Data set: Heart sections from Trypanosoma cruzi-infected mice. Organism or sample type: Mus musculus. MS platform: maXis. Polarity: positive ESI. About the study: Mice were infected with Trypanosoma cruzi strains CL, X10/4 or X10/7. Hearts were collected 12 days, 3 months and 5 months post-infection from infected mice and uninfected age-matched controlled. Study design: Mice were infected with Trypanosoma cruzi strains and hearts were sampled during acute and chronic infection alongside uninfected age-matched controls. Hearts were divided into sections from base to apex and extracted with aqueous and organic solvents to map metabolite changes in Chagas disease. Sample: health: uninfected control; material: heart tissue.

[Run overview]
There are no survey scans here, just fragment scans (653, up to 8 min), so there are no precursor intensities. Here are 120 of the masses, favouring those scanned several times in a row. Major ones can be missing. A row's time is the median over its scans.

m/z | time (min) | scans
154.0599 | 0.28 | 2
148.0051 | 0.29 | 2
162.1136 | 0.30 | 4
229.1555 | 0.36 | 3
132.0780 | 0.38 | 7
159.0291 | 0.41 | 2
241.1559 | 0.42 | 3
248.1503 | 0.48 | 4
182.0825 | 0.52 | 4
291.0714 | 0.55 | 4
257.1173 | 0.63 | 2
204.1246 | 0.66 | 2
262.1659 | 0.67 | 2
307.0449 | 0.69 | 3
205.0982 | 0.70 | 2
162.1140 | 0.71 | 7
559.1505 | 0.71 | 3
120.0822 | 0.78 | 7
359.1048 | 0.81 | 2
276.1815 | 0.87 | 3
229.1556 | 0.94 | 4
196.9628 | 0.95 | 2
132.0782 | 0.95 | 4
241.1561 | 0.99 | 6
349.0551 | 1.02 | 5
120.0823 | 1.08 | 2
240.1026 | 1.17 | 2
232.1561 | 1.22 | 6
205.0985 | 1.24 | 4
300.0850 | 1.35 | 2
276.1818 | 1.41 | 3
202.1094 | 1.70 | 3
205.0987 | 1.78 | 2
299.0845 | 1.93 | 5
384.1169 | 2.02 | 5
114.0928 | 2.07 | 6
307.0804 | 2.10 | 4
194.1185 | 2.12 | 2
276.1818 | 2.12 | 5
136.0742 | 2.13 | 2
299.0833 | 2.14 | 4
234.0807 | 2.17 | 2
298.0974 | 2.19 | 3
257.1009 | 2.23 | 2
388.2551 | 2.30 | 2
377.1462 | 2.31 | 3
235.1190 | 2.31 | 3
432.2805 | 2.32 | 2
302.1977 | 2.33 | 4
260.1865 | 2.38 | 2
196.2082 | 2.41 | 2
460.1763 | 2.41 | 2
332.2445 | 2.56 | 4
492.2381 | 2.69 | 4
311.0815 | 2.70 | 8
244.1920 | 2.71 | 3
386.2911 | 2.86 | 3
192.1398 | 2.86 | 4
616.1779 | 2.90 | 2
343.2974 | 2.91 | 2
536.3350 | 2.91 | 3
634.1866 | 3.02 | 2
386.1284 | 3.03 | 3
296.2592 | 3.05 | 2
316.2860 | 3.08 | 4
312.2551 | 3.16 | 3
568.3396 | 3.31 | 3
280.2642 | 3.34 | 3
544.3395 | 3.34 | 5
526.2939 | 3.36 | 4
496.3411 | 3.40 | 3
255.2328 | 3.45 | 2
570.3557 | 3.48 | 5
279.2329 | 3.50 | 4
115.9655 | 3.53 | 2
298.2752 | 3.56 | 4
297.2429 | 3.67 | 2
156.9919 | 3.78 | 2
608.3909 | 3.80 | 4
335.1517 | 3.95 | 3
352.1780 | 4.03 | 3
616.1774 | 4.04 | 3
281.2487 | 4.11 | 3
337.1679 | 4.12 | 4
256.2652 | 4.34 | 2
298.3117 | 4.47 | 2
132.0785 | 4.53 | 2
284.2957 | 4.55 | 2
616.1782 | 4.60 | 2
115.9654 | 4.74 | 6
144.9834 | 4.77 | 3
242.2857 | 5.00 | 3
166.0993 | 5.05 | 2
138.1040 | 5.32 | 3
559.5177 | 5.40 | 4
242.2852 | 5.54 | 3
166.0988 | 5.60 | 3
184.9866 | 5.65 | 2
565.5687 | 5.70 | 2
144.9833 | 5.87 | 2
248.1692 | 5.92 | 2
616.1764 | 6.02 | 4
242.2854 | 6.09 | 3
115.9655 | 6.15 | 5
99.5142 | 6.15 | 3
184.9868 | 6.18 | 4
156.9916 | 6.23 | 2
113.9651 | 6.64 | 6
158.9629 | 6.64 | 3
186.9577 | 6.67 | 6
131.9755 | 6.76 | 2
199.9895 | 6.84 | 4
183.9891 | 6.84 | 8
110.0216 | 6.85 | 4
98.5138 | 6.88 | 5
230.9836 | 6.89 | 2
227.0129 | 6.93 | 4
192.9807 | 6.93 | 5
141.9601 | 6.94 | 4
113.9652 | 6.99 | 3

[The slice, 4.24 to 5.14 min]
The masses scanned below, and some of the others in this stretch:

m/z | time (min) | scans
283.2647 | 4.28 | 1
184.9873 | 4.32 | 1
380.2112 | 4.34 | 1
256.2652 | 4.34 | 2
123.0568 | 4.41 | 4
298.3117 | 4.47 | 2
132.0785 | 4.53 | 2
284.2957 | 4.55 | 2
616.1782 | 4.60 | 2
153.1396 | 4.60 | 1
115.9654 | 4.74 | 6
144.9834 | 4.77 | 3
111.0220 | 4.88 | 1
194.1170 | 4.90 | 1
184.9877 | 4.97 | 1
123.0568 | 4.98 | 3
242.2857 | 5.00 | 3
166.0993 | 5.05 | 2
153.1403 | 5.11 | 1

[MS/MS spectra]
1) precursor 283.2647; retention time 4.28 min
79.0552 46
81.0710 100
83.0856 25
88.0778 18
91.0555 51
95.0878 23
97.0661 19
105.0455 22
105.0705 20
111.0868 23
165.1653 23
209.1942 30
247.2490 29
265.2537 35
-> Ion formula probably C18H35O2+. Confidence 0.84.
Peak assignments: m/z 79.0552 C6H7+; m/z 81.0710 C6H9+; m/z 83.0856 C6H11+; m/z 91.0555 C7H7+; m/z 95.0878 C7H11+; m/z 97.0661 C6H9O+; m/z 105.0705 C8H9+; m/z 165.1653 C12H21+; m/z 209.1942 C14H25O+ (loss of C4H10O); m/z 265.2537 C18H33O+ (loss of H2O)

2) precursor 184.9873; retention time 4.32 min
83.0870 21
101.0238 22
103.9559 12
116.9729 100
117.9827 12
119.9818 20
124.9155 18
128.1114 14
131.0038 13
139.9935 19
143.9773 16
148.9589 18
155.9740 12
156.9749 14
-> Reads as inorganic or metal-containing ion. This scan alone may not settle the call. Confidence 0.72.

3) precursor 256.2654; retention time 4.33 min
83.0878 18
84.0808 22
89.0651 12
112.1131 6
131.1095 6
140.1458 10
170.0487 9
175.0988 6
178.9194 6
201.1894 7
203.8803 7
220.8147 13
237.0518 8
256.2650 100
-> The ion is C16H34NO+. This scan alone may not settle the call.

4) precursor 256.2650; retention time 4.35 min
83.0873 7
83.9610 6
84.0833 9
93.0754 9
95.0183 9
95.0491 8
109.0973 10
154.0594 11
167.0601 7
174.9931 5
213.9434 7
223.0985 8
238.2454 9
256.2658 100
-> Ion formula probably C16H34NO+. This scan alone may not settle the call.

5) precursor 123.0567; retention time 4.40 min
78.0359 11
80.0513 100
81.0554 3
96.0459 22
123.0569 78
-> Likely Nicotinamide, NC(=O)c1cccnc1 (C6H6N2O, [M+H]+). This scan alone may not settle the call. Confidence 0.72.
Candidates for C6H6N2O [M+H]+, with the chance of each: Nicotinamide, NC(=O)c1cccnc1, p=0.72; other, p=0.28
Peak assignments: m/z 78.0359 C5H4N+ (loss of CH3NO); m/z 80.0513 C5H6N+ (loss of HNCO); m/z 96.0459 C5H6NO+ (loss of HCN); m/z 123.0569 C6H7N2O+ precursor

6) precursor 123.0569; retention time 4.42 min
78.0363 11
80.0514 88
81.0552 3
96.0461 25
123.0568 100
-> Mass differences fit HCN to 96.0461, HNCO to 80.0514, CH3NO to 78.0363. Low-mass fragments fit 80.0514 C5H6N+.

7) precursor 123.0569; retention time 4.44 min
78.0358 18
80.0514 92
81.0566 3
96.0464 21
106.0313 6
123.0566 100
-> Mass differences fit HCN to 96.0464, HNCO to 80.0514, CH3NO to 78.0358. Low-mass fragments fit 80.0514 C5H6N+.

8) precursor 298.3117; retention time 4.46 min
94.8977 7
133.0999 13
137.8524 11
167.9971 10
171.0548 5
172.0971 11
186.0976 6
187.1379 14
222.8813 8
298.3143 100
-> Ion formula probably C19H40NO+.

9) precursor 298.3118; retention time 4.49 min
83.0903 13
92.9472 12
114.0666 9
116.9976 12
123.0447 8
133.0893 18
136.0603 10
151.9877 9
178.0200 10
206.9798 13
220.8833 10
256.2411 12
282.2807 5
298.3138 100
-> Ion formula probably C19H40NO+. This scan alone may not settle the call.

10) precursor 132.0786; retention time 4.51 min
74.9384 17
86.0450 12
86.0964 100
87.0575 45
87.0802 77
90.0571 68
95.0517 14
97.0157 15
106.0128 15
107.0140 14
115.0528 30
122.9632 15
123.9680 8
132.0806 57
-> Mass differences fit NH3 to 115.0528, CH3NO to 87.0575. Low-mass fragments fit 90.0571 C3H8NO2+, 87.0575 C3H7N2O+.

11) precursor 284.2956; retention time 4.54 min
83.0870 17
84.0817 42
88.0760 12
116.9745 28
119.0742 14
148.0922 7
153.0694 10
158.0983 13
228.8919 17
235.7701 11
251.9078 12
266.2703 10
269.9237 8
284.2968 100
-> Ion formula probably C18H38NO+.

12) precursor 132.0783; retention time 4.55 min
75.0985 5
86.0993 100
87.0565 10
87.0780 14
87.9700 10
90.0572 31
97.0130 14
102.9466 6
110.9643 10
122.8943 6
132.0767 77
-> Ion C4H10N3O2+, likely [M+H]+ of C4H9N3O2; structure open.

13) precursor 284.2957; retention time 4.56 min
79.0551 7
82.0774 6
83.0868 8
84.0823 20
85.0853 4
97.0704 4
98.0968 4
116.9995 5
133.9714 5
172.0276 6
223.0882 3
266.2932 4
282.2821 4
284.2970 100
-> Ion C18H38NO+, likely [M+H]+ of C18H37NO; structure open.

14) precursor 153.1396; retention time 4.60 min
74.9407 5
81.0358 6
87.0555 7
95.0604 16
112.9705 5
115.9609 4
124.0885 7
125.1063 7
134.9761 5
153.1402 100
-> The ion is C9H17N2+. This scan alone may not settle the call.

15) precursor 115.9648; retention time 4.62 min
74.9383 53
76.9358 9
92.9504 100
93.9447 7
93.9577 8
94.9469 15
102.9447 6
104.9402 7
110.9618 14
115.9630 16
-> Reads as inorganic or metal-containing ion. Confidence 0.80.

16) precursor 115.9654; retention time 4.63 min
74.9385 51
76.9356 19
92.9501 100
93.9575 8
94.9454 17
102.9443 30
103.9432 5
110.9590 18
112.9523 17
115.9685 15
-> Reads as inorganic or metal-containing ion. Confidence 0.80.

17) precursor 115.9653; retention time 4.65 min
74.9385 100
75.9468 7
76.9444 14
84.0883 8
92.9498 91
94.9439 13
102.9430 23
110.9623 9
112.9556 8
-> Reads as inorganic or metal-containing ion. Confidence 0.80.

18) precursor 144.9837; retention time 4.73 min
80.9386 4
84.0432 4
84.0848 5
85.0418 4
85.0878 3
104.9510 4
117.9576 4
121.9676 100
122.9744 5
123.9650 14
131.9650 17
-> Reads as inorganic or metal-containing ion. Confidence 0.80.

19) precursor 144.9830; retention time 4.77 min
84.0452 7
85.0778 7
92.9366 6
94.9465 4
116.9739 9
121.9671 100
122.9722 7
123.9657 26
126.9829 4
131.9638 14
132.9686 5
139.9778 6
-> Reads as inorganic or metal-containing ion. Confidence 0.80.

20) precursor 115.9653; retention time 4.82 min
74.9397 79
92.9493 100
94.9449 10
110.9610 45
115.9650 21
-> Probably not a sample metabolite as such: nickel adduct ion, NiC2H4NO+. Confidence 0.61.

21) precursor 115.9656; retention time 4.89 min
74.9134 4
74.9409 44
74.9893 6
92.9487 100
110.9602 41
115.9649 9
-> Probably not a sample metabolite as such: nickel adduct ion, NiC2H4NO+. Confidence 0.61.

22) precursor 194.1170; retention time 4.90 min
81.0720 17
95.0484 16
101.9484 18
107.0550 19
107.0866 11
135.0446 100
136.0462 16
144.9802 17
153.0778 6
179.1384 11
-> The ion is C11H16NO2+. This scan alone may not settle the call. Confidence 0.97.
Peak assignments: m/z 81.0720 C6H9+; m/z 107.0866 C8H11+ (loss of C3H5NO2); m/z 135.0446 C8H7O2+ (loss of C3H9N)

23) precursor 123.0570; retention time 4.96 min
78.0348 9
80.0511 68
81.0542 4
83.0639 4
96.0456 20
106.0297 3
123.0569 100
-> Mass differences fit HNCO to 80.0511. Low-mass fragments fit 80.0511 C5H6N+, 78.0348 C5H4N+.

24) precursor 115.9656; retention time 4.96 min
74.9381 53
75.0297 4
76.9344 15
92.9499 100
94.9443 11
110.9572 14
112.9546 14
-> Reads as inorganic or metal-containing ion. Confidence 0.80.

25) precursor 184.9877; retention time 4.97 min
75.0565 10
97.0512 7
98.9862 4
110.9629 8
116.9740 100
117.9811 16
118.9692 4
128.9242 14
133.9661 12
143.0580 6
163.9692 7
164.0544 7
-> Reads as inorganic or metal-containing ion. This scan alone may not settle the call. Confidence 0.78.

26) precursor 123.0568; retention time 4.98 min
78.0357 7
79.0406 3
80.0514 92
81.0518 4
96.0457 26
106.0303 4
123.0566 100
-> Mass differences fit HCN to 96.0457, HNCO to 80.0514. Low-mass fragments fit 80.0514 C5H6N+.

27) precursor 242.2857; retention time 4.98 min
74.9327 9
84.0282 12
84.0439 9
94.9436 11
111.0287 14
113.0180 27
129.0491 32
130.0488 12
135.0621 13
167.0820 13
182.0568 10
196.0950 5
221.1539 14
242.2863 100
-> Ion formula probably C16H36N+. This scan alone may not settle the call.

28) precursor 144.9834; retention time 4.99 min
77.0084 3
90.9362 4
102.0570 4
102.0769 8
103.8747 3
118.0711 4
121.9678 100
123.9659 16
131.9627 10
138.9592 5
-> Reads as inorganic or metal-containing ion. Confidence 0.80.

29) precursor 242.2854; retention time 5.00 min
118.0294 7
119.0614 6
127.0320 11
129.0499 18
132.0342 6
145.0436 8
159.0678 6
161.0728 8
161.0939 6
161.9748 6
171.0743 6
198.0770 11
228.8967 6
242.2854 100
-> Ion formula probably C16H36N+. This scan alone may not settle the call.

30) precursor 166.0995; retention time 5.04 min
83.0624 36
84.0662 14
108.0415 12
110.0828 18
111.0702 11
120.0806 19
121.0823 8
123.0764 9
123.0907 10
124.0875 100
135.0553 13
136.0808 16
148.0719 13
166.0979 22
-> Ion formula probably C8H12N3O+. This scan alone may not settle the call. Confidence 0.77.
Candidates for C8H11N3O [M+H]+, with the chance of each: N-(2,5-dimethylpyrimidin-4-yl)acetamide, CC(=O)Nc1nc(C)ncc1C (in silico), p=0.06; CC(=O)Nc1cnc(C)nc1C (in silico), p=0.03; CC(=O)Nc1nc(C)cnc1C (in silico), p=0.03; other, p=0.88
Peak assignments: m/z 83.0624 C4H7N2+ (loss of C4H5NO); m/z 124.0875 C6H10N3+ (loss of C2H2O); m/z 135.0553 C7H7N2O+ (loss of CH5N); m/z 166.0979 C8H12N3O+ precursor

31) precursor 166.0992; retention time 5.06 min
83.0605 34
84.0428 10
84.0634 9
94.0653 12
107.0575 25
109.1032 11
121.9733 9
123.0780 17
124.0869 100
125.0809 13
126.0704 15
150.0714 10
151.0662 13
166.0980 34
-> Ion C8H12N3O+, likely [M+H]+ of C8H11N3O; structure open. This scan alone may not settle the call. Confidence 0.74.
Peak assignments: m/z 83.0605 C4H7N2+ (loss of C4H5NO); m/z 94.0653 C6H8N+ (loss of C2H4N2O); m/z 124.0869 C6H10N3+ (loss of C2H2O); m/z 166.0980 C8H12N3O+ precursor

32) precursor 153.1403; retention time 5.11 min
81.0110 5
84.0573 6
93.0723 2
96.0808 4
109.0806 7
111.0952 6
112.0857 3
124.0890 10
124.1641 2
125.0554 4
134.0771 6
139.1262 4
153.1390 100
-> Ion formula probably C9H17N2+. This scan alone may not settle the call.

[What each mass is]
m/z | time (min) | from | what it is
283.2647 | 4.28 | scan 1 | tentatively C18H35O2+
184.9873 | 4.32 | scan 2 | probably an inorganic or metal-containing ion
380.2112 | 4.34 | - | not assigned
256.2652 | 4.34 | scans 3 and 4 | probably C16H34NO+
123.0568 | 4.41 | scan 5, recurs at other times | likely Nicotinamide, C6H6N2O [M+H]+ (perhaps background, or a peak's tail)
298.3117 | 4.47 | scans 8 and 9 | tentatively C19H40NO+
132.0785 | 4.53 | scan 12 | probably C4H9N3O2 [M+H]+
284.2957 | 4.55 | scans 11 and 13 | probably C18H37NO [M+H]+
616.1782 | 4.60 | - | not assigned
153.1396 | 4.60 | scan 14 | probably C9H17N2+
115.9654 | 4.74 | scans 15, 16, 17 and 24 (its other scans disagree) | probably an inorganic or metal-containing ion
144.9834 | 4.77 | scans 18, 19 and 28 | probably an inorganic or metal-containing ion
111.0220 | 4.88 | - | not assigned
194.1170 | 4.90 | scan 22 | probably C11H16NO2+
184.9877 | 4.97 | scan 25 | probably an inorganic or metal-containing ion
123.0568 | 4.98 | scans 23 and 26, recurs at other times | not assigned (perhaps background, or a peak's tail)
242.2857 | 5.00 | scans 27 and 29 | tentatively C16H36N+
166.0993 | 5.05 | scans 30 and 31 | probably C8H11N3O [M+H]+
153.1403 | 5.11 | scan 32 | tentatively C9H17N2+